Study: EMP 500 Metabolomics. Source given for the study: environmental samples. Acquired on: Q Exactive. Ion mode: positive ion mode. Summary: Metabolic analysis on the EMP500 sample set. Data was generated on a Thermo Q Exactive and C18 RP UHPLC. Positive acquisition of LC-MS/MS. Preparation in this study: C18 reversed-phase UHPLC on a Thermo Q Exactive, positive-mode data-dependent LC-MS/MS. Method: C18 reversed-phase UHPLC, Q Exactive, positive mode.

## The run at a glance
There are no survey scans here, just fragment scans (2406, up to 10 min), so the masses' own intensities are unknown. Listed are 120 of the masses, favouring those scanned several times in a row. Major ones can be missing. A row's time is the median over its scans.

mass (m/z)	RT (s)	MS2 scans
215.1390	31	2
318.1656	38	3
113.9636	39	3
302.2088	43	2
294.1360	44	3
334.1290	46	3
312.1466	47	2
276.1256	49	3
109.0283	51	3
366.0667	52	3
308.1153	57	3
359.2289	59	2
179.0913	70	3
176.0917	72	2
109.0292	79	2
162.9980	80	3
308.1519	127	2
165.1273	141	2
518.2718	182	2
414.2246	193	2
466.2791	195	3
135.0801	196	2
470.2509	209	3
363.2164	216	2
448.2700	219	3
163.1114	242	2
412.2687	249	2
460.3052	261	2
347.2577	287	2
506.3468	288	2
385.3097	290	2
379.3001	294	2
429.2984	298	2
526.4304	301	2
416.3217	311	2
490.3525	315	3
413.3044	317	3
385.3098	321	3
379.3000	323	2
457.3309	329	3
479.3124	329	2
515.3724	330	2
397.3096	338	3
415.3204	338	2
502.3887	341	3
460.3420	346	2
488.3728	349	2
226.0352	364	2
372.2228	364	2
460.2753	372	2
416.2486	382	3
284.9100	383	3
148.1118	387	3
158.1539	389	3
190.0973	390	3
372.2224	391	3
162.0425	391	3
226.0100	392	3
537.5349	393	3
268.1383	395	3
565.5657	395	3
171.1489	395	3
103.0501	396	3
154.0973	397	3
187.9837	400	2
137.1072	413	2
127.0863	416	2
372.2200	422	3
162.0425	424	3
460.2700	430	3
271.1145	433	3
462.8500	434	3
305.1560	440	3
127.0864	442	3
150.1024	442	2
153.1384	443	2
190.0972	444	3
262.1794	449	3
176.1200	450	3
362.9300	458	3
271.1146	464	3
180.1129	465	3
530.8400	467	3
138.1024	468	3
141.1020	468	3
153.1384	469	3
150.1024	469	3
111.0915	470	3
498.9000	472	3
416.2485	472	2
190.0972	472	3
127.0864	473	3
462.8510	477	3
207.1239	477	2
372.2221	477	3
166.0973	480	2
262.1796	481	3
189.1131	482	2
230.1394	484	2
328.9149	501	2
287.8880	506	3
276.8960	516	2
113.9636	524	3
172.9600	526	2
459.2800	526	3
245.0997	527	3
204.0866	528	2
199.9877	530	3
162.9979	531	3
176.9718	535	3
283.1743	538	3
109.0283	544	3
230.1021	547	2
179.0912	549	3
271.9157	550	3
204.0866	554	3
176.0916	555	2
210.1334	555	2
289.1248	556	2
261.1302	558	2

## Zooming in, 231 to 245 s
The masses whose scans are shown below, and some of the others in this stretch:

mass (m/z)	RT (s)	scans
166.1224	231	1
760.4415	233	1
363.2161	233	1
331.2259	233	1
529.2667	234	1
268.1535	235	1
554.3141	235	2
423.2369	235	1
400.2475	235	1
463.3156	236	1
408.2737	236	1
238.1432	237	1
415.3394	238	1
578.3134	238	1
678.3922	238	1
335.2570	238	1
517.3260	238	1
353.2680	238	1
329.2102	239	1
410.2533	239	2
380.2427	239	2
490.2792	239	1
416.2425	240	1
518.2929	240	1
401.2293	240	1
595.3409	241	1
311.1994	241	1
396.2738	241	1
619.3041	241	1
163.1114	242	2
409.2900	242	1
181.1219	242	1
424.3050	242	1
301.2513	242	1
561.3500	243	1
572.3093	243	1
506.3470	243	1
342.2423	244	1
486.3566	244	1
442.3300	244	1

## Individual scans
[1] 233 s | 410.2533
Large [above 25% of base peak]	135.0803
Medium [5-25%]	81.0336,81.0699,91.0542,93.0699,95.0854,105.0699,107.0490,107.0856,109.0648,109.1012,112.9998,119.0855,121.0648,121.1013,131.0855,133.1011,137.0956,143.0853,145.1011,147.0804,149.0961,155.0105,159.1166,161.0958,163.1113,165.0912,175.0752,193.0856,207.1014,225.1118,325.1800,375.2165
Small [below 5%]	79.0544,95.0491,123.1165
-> Ion C22H36NO6+, likely [M+NH4]+ of C22H32O6; structure open. Confidence 0.97.
Peaks:
m/z 79.0544 C6H7+
m/z 81.0336 C5H5O+
m/z 81.0699 C6H9+
m/z 91.0542 C7H7+
m/z 93.0699 C7H9+
m/z 95.0491 C6H7O+
m/z 95.0854 C7H11+
m/z 105.0699 C8H9+
m/z 107.0490 C7H7O+
m/z 107.0856 C8H11+
m/z 109.0648 C7H9O+
m/z 109.1012 C8H13+
m/z 119.0855 C9H11+
m/z 121.0648 C8H9O+
m/z 121.1013 C9H13+
m/z 123.1165 C9H15+
m/z 131.0855 C10H11+
m/z 133.1011 C10H13+
m/z 135.0803 C9H11O+
m/z 137.0956 C9H13O+
m/z 143.0853 C11H11+
m/z 145.1011 C11H13+
m/z 147.0804 C10H11O+
m/z 149.0961 C10H13O+
m/z 159.1166 C12H15+
m/z 161.0958 C11H13O+
m/z 163.1113 C11H15O+
m/z 165.0912 C10H13O2+
m/z 175.0752 C11H11O2+
m/z 193.0856 C11H13O3+
m/z 207.1014 C12H15O3+
m/z 225.1118 C12H17O4+
m/z 325.1800 C21H25O3+
m/z 375.2165 C22H31O5+ loss of H2O + NH3

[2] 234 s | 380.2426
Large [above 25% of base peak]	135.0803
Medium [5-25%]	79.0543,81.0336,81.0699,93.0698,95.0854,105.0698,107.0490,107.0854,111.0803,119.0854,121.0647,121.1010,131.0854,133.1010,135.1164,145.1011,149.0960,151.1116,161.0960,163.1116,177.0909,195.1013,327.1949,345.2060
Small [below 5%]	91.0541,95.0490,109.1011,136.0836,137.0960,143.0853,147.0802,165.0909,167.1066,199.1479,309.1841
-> Ion C21H34NO5+, likely [M+NH4]+ of C21H30O5; structure open. Confidence 0.98.
Chance of each structure for C21H30O5 [M+NH4]+:
CC(=CCCC12CC(=O)OC1O2)CC(O)CC(C)CCCc1ccoc1: 9%
CC(=CCCC1C(=O)OC2OC21)CC(O)CC(C)CCCc1ccoc1: 9%
something else: 82%
Peaks:
m/z 79.0543 C6H7+
m/z 81.0336 C5H5O+
m/z 81.0699 C6H9+
m/z 91.0541 C7H7+
m/z 93.0698 C7H9+
m/z 95.0490 C6H7O+
m/z 95.0854 C7H11+
m/z 105.0698 C8H9+
m/z 107.0490 C7H7O+
m/z 107.0854 C8H11+
m/z 111.0803 C7H11O+
m/z 119.0854 C9H11+
m/z 121.0647 C8H9O+
m/z 121.1010 C9H13+
m/z 131.0854 C10H11+
m/z 133.1010 C10H13+
m/z 135.0803 C9H11O+
m/z 135.1164 C10H15+
m/z 137.0960 C9H13O+
m/z 145.1011 C11H13+
m/z 147.0802 C10H11O+
m/z 149.0960 C10H13O+
m/z 151.1116 C10H15O+
m/z 161.0960 C11H13O+
m/z 163.1116 C11H15O+
m/z 177.0909 C11H13O2+
m/z 195.1013 C11H15O3+
m/z 309.1841 C21H25O2+
m/z 327.1949 C21H27O3+ loss of 2 H2O + NH3
m/z 345.2060 C21H29O4+ loss of H2O + NH3

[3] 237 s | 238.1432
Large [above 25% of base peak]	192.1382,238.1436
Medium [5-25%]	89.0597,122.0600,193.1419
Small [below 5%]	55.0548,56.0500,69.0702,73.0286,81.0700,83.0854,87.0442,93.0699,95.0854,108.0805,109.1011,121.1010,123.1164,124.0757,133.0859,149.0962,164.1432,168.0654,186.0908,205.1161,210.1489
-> Composition C13H20NO3+; not identified further. Confidence 1.00.
Peaks:
m/z 121.1010 C9H13+
m/z 122.0600 C7H8NO+
m/z 164.1432 C11H18N+ loss of C2H2O3
m/z 168.0654 C8H10NO3+ loss of C5H10
m/z 192.1382 C12H18NO+ loss of CH2O2
m/z 238.1436 C13H20NO3+ (precursor)

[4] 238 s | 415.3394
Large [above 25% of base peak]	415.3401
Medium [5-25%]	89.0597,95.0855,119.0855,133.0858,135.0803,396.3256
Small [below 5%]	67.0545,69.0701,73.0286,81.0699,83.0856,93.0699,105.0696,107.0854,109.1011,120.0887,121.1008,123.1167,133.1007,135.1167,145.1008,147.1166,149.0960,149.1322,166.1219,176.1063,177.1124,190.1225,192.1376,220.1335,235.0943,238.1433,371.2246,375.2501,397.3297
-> Precursor loses H2O to 397.3297. Candidate ion formulas, none certain: C24H47O5+ 0.77. The first would be C24H46O5 as [M+H]+. Assuming C24H47O5+: peaks explained: 397.3297 C24H45O4+, 149.1322 C11H17+, 149.0960 C10H13O+, 147.1166 C11H15+, 145.1008 C11H13+, 135.1167 C10H15+, 135.0803 C9H11O+, 133.1007 C10H13+, 123.1167 C9H15+, 121.1008 C9H13+, 119.0855 C9H11+, 109.1011 C8H13+, 107.0854 C8H11+, 105.0696 C8H9+, 95.0855 C7H11+, 93.0699 C7H9+, 83.0856 C6H11+, 81.0699 C6H9+, 73.0286 C3H5O2+, 69.0701 C5H9+, 67.0545 C5H7+. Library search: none.

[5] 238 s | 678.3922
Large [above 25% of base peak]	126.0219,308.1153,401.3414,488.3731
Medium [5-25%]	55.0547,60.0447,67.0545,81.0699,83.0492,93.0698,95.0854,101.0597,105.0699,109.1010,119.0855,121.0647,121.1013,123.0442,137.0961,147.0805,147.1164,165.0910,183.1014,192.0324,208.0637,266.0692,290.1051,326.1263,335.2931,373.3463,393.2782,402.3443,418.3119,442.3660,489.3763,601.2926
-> Fragments with one fitting formula: 147.1164 C11H15+, 137.0961 C9H13O+, 123.0442 C7H7O2+, 121.1013 C9H13+, 121.0647 C8H9O+, 119.0855 C9H11+, 109.1010 C8H13+, 105.0699 C8H9+, 101.0597 C5H9O2+, 95.0854 C7H11+, 93.0698 C7H9+, 83.0492 C5H7O+, 81.0699 C6H9+, 67.0545 C5H7+, 60.0447 C2H6NO+, 55.0547 C4H7+. Candidate ion formulas, none certain: C33H57N3NaO10+ 0.11. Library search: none.

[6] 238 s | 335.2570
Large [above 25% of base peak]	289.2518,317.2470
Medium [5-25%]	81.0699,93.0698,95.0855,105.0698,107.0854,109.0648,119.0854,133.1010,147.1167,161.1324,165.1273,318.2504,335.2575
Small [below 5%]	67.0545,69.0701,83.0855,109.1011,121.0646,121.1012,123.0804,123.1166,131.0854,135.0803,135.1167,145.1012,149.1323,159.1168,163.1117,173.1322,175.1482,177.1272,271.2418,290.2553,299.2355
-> Composition C21H35O3+; not identified further. Confidence 0.99.
Peaks:
m/z 67.0545 C5H7+
m/z 69.0701 C5H9+
m/z 81.0699 C6H9+
m/z 93.0698 C7H9+
m/z 95.0855 C7H11+
m/z 105.0698 C8H9+
m/z 107.0854 C8H11+
m/z 109.0648 C7H9O+
m/z 109.1011 C8H13+
m/z 119.0854 C9H11+
m/z 121.1012 C9H13+
m/z 133.1010 C10H13+
m/z 135.1167 C10H15+
m/z 147.1167 C11H15+
m/z 149.1323 C11H17+
m/z 161.1324 C12H17+
m/z 165.1273 C11H17O+
m/z 177.1272 C12H17O+
m/z 271.2418 C20H31+ loss of CH2O2 + H2O
m/z 289.2518 C20H33O+ loss of CH2O2
m/z 317.2470 C21H33O2+ loss of H2O
m/z 335.2575 C21H35O3+ (precursor)

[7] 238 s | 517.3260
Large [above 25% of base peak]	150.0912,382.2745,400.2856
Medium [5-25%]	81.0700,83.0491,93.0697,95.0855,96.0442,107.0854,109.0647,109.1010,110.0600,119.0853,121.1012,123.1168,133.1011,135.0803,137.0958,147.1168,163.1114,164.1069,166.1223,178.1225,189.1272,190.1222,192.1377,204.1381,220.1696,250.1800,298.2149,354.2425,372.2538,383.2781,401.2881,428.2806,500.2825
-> Composition C29H45N2O6+; not identified further. Confidence 0.99.
Peaks:
m/z 81.0700 C6H9+
m/z 83.0491 C5H7O+
m/z 93.0697 C7H9+
m/z 95.0855 C7H11+
m/z 96.0442 C5H6NO+
m/z 107.0854 C8H11+
m/z 109.0647 C7H9O+
m/z 109.1010 C8H13+
m/z 110.0600 C6H8NO+
m/z 119.0853 C9H11+
m/z 121.1012 C9H13+
m/z 123.1168 C9H15+
m/z 133.1011 C10H13+
m/z 135.0803 C9H11O+
m/z 137.0958 C9H13O+
m/z 147.1168 C11H15+
m/z 150.0912 C9H12NO+
m/z 163.1114 C11H15O+
m/z 164.1069 C10H14NO+
m/z 166.1223 C10H16NO+
m/z 178.1225 C11H16NO+
m/z 189.1272 C13H17O+
m/z 190.1222 C12H16NO+
m/z 192.1377 C12H18NO+
m/z 204.1381 C13H18NO+
m/z 220.1696 C14H22NO+
m/z 250.1800 C15H24NO2+
m/z 354.2425 C23H32NO2+
m/z 372.2538 C23H34NO3+
m/z 382.2745 C25H36NO2+
m/z 400.2856 C25H38NO3+
m/z 428.2806 C26H38NO4+ loss of C3H7NO2

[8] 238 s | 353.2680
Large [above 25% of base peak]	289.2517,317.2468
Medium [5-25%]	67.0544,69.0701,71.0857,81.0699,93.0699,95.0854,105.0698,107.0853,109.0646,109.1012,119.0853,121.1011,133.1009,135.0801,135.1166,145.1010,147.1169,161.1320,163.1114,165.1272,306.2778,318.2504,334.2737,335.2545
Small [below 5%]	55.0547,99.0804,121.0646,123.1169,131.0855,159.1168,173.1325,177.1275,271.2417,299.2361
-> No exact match. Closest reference: FA 18:2;O3 ([M+H-H2O]+ 311.2217), shifted by +42.0470 (+C3H6). (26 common, 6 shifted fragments) Ion formula C21H37O4+. The scaffold is a hypothesis.
Peaks:
m/z 55.0547 C4H7+
m/z 67.0544 C5H7+
m/z 69.0701 C5H9+
m/z 81.0699 C6H9+
m/z 93.0699 C7H9+
m/z 95.0854 C7H11+
m/z 105.0698 C8H9+
m/z 107.0853 C8H11+
m/z 109.0646 C7H9O+
m/z 109.1012 C8H13+
m/z 119.0853 C9H11+
m/z 121.1011 C9H13+
m/z 123.1169 C9H15+
m/z 131.0855 C10H11+
m/z 133.1009 C10H13+
m/z 135.0801 C9H11O+
m/z 135.1166 C10H15+
m/z 145.1010 C11H13+
m/z 147.1169 C11H15+
m/z 159.1168 C12H15+
m/z 161.1320 C12H17+
m/z 163.1114 C11H15O+
m/z 165.1272 C11H17O+
m/z 173.1325 C13H17+
m/z 177.1275 C12H17O+
m/z 271.2417 C20H31+
m/z 299.2361 C21H31O+ loss of 3 H2O
m/z 317.2468 C21H33O2+ loss of 2 H2O

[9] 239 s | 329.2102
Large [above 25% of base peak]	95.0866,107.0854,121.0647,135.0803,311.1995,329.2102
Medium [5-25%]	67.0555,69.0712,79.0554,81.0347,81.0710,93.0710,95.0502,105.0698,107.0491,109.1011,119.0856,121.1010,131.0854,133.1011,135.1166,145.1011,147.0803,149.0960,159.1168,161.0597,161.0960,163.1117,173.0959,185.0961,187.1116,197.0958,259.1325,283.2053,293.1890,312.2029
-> Composition C21H29O3+; not identified further. Confidence 1.00.
Peaks:
m/z 105.0698 C8H9+
m/z 107.0491 C7H7O+
m/z 107.0854 C8H11+
m/z 109.1011 C8H13+
m/z 119.0856 C9H11+
m/z 121.0647 C8H9O+
m/z 121.1010 C9H13+
m/z 131.0854 C10H11+
m/z 133.1011 C10H13+
m/z 135.0803 C9H11O+
m/z 135.1166 C10H15+
m/z 145.1011 C11H13+
m/z 147.0803 C10H11O+
m/z 149.0960 C10H13O+
m/z 159.1168 C12H15+
m/z 161.0597 C10H9O2+
m/z 161.0960 C11H13O+
m/z 163.1117 C11H15O+
m/z 173.0959 C12H13O+
m/z 185.0961 C13H13O+
m/z 187.1116 C13H15O+
m/z 197.0958 C14H13O+
m/z 259.1325 C16H19O3+ loss of C5H10
m/z 283.2053 C20H27O+ loss of CH2O2
m/z 293.1890 C21H25O+ loss of 2 H2O
m/z 311.1995 C21H27O2+ loss of H2O
m/z 329.2102 C21H29O3+ (precursor)

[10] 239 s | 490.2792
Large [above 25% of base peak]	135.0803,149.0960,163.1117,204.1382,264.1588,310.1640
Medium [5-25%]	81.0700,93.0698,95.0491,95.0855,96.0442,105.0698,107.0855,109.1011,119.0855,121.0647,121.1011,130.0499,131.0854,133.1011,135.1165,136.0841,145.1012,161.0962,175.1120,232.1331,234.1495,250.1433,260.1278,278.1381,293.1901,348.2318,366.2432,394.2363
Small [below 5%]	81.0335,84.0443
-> Composition C27H40NO7+; not identified further. Confidence 0.96.
Chance of each structure for C27H39NO7 [M+H]+:
Isomigrastatin, COC1C=CCCC=CC(=O)OC(C(C)=CC(C)C(=O)CCCC2CC(=O)N=C(O)C2)C(C)C1O: 10%
something else: 90%
Peaks:
m/z 81.0335 C5H5O+
m/z 81.0700 C6H9+
m/z 84.0443 C4H6NO+
m/z 93.0698 C7H9+
m/z 95.0491 C6H7O+
m/z 95.0855 C7H11+
m/z 96.0442 C5H6NO+
m/z 105.0698 C8H9+
m/z 107.0855 C8H11+
m/z 109.1011 C8H13+
m/z 119.0855 C9H11+
m/z 121.0647 C8H9O+
m/z 121.1011 C9H13+
m/z 130.0499 C5H8NO3+
m/z 131.0854 C10H11+
m/z 133.1011 C10H13+
m/z 135.0803 C9H11O+
m/z 135.1165 C10H15+
m/z 145.1012 C11H13+
m/z 149.0960 C10H13O+
m/z 161.0962 C11H13O+
m/z 163.1117 C11H15O+
m/z 175.1120 C12H15O+
m/z 204.1382 C13H18NO+
m/z 232.1331 C14H18NO2+
m/z 234.1495 C14H20NO2+
m/z 250.1433 C14H20NO3+
m/z 260.1278 C15H18NO3+
m/z 264.1588 C15H22NO3+
m/z 278.1381 C15H20NO4+
m/z 293.1901 C21H25O+
m/z 310.1640 C16H24NO5+
m/z 348.2318 C24H30NO+
m/z 366.2432 C24H32NO2+
m/z 394.2363 C25H32NO3+

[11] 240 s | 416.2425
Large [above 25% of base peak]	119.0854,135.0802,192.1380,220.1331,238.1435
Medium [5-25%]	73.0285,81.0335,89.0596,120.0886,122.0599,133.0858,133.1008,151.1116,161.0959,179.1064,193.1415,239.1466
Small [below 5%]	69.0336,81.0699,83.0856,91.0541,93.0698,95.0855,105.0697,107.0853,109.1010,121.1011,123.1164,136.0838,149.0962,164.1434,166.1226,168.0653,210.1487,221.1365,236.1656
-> Ion formula probably C24H34NO5+. Confidence 0.77.
Peaks:
m/z 73.0285 C3H5O2+
m/z 81.0335 C5H5O+
m/z 81.0699 C6H9+
m/z 83.0856 C6H11+
m/z 107.0853 C8H11+
m/z 119.0854 C9H11+
m/z 121.1011 C9H13+
m/z 122.0599 C7H8NO+
m/z 133.1008 C10H13+
m/z 135.0802 C9H11O+
m/z 151.1116 C10H15O+
m/z 161.0959 C11H13O+
m/z 164.1434 C11H18N+
m/z 168.0653 C8H10NO3+
m/z 179.1064 C11H15O2+
m/z 192.1380 C12H18NO+
m/z 220.1331 C13H18NO2+
m/z 238.1435 C13H20NO3+

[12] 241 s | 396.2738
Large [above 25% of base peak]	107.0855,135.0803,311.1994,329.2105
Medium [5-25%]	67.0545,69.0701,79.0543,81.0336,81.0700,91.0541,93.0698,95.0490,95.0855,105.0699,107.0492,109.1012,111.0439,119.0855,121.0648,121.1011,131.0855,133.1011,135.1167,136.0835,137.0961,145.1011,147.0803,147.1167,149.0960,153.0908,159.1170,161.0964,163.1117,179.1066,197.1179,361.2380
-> Composition C22H38NO5+; not identified further. Confidence 1.00.
Peaks:
m/z 67.0545 C5H7+
m/z 69.0701 C5H9+
m/z 79.0543 C6H7+
m/z 81.0336 C5H5O+
m/z 81.0700 C6H9+
m/z 91.0541 C7H7+
m/z 93.0698 C7H9+
m/z 95.0490 C6H7O+
m/z 95.0855 C7H11+
m/z 105.0699 C8H9+
m/z 107.0492 C7H7O+
m/z 107.0855 C8H11+
m/z 109.1012 C8H13+
m/z 111.0439 C6H7O2+
m/z 119.0855 C9H11+
m/z 121.0648 C8H9O+
m/z 121.1011 C9H13+
m/z 131.0855 C10H11+
m/z 133.1011 C10H13+
m/z 135.0803 C9H11O+
m/z 135.1167 C10H15+
m/z 137.0961 C9H13O+
m/z 145.1011 C11H13+
m/z 147.0803 C10H11O+
m/z 147.1167 C11H15+
m/z 149.0960 C10H13O+
m/z 153.0908 C9H13O2+
m/z 159.1170 C12H15+
m/z 161.0964 C11H13O+
m/z 163.1117 C11H15O+
m/z 179.1066 C11H15O2+
m/z 197.1179 C11H17O3+
m/z 311.1994 C21H27O2+
m/z 329.2105 C21H29O3+
m/z 361.2380 C22H33O4+ loss of H2O + NH3

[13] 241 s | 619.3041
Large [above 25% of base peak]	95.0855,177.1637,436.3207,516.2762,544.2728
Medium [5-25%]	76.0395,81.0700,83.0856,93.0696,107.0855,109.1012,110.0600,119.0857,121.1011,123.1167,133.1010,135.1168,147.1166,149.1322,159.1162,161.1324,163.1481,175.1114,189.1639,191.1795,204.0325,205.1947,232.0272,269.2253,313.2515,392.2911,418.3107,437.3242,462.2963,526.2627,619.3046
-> Precursor loses C2H5NO2 to 544.2728. Fragments with one fitting formula: 163.1481 C12H19+, 161.1324 C12H17+, 159.1162 C12H15+, 149.1322 C11H17+, 147.1166 C11H15+, 135.1168 C10H15+, 133.1010 C10H13+, 123.1167 C9H15+, 121.1011 C9H13+, 119.0857 C9H11+, 110.0600 C6H8NO+, 109.1012 C8H13+, 107.0855 C8H11+, 95.0855 C7H11+, 93.0696 C7H9+, 83.0856 C6H11+, 81.0700 C6H9+, 76.0395 C2H6NO2+. No confident formula. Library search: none.

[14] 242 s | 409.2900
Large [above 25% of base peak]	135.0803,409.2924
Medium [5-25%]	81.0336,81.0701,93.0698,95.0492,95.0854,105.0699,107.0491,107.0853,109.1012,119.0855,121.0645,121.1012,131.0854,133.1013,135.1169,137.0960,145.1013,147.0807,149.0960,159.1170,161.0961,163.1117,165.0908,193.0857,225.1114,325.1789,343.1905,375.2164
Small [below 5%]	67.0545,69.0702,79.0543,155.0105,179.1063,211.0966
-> Fragments with one fitting formula: 163.1117 C11H15O+, 159.1170 C12H15+, 149.0960 C10H13O+, 145.1013 C11H13+, 137.0960 C9H13O+, 135.1169 C10H15+, 135.0803 C9H11O+, 133.1013 C10H13+, 131.0854 C10H11+, 121.1012 C9H13+, 119.0855 C9H11+, 109.1012 C8H13+, 107.0853 C8H11+, 107.0491 C7H7O+, 105.0699 C8H9+, 95.0854 C7H11+, 95.0492 C6H7O+, 93.0698 C7H9+, 81.0701 C6H9+, 81.0336 C5H5O+, 79.0543 C6H7+, 69.0702 C5H9+, 67.0545 C5H7+. Candidate ion formulas, none certain: C19H41N2O7+ 0.09. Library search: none.

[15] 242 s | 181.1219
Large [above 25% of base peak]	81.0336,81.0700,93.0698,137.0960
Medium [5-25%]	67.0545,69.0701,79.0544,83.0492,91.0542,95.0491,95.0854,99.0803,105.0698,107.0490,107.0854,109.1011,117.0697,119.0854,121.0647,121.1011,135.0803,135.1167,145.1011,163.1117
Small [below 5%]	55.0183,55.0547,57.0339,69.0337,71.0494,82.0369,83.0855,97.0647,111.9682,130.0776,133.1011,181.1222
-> Composition C11H17O2+; not identified further. Confidence 1.00.
Peaks:
m/z 55.0547 C4H7+
m/z 57.0339 C3H5O+
m/z 67.0545 C5H7+
m/z 69.0701 C5H9+
m/z 79.0544 C6H7+
m/z 81.0336 C5H5O+
m/z 81.0700 C6H9+
m/z 83.0492 C5H7O+ loss of C6H10O
m/z 91.0542 C7H7+ loss of C4H10O2
m/z 93.0698 C7H9+ loss of C4H8O2
m/z 95.0491 C6H7O+ loss of C5H10O
m/z 95.0854 C7H11+ loss of C4H6O2
m/z 99.0803 C6H11O+ loss of C5H6O
m/z 105.0698 C8H9+ loss of C3H8O2
m/z 107.0490 C7H7O+ loss of C4H10O
m/z 107.0854 C8H11+ loss of C3H6O2
m/z 109.1011 C8H13+ loss of C3H4O2
m/z 117.0697 C9H9+
m/z 119.0854 C9H11+ loss of C2H6O2
m/z 121.0647 C8H9O+ loss of C3H8O
m/z 121.1011 C9H13+ loss of C2H4O2
m/z 135.0803 C9H11O+ loss of C2H6O
m/z 135.1167 C10H15+ loss of CH2O2
m/z 137.0960 C9H13O+ loss of C2H4O
m/z 145.1011 C11H13+ loss of 2 H2O
m/z 163.1117 C11H15O+ loss of H2O
m/z 181.1222 C11H17O2+ (precursor)

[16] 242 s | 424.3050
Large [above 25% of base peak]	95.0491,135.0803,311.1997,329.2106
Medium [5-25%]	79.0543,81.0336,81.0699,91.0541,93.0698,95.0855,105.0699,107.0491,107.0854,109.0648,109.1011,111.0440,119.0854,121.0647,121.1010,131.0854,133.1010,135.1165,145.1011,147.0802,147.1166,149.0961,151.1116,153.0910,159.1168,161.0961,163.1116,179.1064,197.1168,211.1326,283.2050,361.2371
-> Ion C24H42NO5+, likely [M+NH4]+ of C24H38O5; structure open. Confidence 0.98.
Peaks:
m/z 79.0543 C6H7+
m/z 81.0336 C5H5O+
m/z 81.0699 C6H9+
m/z 91.0541 C7H7+
m/z 93.0698 C7H9+
m/z 95.0491 C6H7O+
m/z 95.0855 C7H11+
m/z 105.0699 C8H9+
m/z 107.0491 C7H7O+
m/z 107.0854 C8H11+
m/z 109.0648 C7H9O+
m/z 109.1011 C8H13+
m/z 111.0440 C6H7O2+
m/z 119.0854 C9H11+
m/z 121.0647 C8H9O+
m/z 121.1010 C9H13+
m/z 131.0854 C10H11+
m/z 133.1010 C10H13+
m/z 135.0803 C9H11O+
m/z 135.1165 C10H15+
m/z 145.1011 C11H13+
m/z 147.0802 C10H11O+
m/z 147.1166 C11H15+
m/z 149.0961 C10H13O+
m/z 151.1116 C10H15O+
m/z 153.0910 C9H13O2+
m/z 159.1168 C12H15+
m/z 161.0961 C11H13O+
m/z 163.1116 C11H15O+
m/z 179.1064 C11H15O2+
m/z 197.1168 C11H17O3+
m/z 211.1326 C12H19O3+
m/z 311.1997 C21H27O2+
m/z 329.2106 C21H29O3+
m/z 361.2371 C22H33O4+

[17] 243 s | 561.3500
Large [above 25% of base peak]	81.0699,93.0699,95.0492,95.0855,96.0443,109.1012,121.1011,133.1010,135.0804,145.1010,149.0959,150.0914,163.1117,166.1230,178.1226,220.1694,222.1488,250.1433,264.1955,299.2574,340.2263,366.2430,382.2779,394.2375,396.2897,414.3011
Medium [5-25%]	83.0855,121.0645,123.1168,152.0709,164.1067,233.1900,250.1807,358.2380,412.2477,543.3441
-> Ion formula probably C31H49N2O7+. This scan alone may not settle the call. Confidence 0.58.
Peaks:
m/z 81.0699 C6H9+
m/z 83.0855 C6H11+
m/z 93.0699 C7H9+
m/z 95.0492 C6H7O+
m/z 95.0855 C7H11+
m/z 96.0443 C5H6NO+
m/z 109.1012 C8H13+
m/z 121.0645 C8H9O+
m/z 121.1011 C9H13+
m/z 123.1168 C9H15+
m/z 133.1010 C10H13+
m/z 135.0804 C9H11O+
m/z 145.1010 C11H13+
m/z 149.0959 C10H13O+
m/z 150.0914 C9H12NO+
m/z 152.0709 C8H10NO2+
m/z 163.1117 C11H15O+
m/z 164.1067 C10H14NO+
m/z 166.1230 C10H16NO+
m/z 178.1226 C11H16NO+
m/z 220.1694 C14H22NO+
m/z 222.1488 C13H20NO2+
m/z 233.1900 C16H25O+
m/z 250.1433 C14H20NO3+
m/z 250.1807 C15H24NO2+
m/z 264.1955 C16H26NO2+
m/z 299.2574 C18H35O3+
m/z 340.2263 C22H30NO2+
m/z 358.2380 C22H32NO3+
m/z 366.2430 C24H32NO2+
m/z 396.2897 C26H38NO2+
m/z 412.2477 C25H34NO4+
m/z 414.3011 C26H40NO3+
m/z 543.3441 C31H47N2O6+ loss of H2O

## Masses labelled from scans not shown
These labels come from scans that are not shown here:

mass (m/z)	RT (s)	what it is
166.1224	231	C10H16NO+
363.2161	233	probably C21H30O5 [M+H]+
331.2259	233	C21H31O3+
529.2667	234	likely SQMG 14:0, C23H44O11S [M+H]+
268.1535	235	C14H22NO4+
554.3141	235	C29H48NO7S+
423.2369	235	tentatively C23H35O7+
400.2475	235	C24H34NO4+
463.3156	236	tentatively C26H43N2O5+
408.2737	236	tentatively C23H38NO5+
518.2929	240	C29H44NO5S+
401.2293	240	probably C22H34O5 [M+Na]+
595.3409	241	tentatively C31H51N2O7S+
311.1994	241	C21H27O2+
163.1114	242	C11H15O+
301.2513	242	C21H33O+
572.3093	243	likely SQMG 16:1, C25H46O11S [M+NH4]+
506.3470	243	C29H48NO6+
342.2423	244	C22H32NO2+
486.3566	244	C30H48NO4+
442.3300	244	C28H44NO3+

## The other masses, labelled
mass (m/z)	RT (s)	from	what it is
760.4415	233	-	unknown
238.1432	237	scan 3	C13H20NO3+
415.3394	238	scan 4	unknown
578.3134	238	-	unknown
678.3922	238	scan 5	unknown
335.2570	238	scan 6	C21H35O3+
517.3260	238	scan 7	C29H45N2O6+
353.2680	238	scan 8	C21H37O4+
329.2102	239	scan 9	C21H29O3+
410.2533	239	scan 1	probably C22H32O6 [M+NH4]+
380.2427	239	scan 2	probably C21H30O5 [M+NH4]+
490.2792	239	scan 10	C27H40NO7+
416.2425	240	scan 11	tentatively C24H34NO5+
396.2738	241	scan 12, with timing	probably [M+NH4]+ of the molecule that gives 401.2293 (C22H34O5)
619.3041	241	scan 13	unknown
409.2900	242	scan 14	unknown
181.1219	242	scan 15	C11H17O2+
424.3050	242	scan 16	probably C24H38O5 [M+NH4]+
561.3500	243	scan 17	tentatively C31H49N2O7+

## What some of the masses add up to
- At 240 s, 2 masses probably come from one molecule, C22H34O5: 401.2293 [M+Na]+ and 396.2738 [M+NH4]+.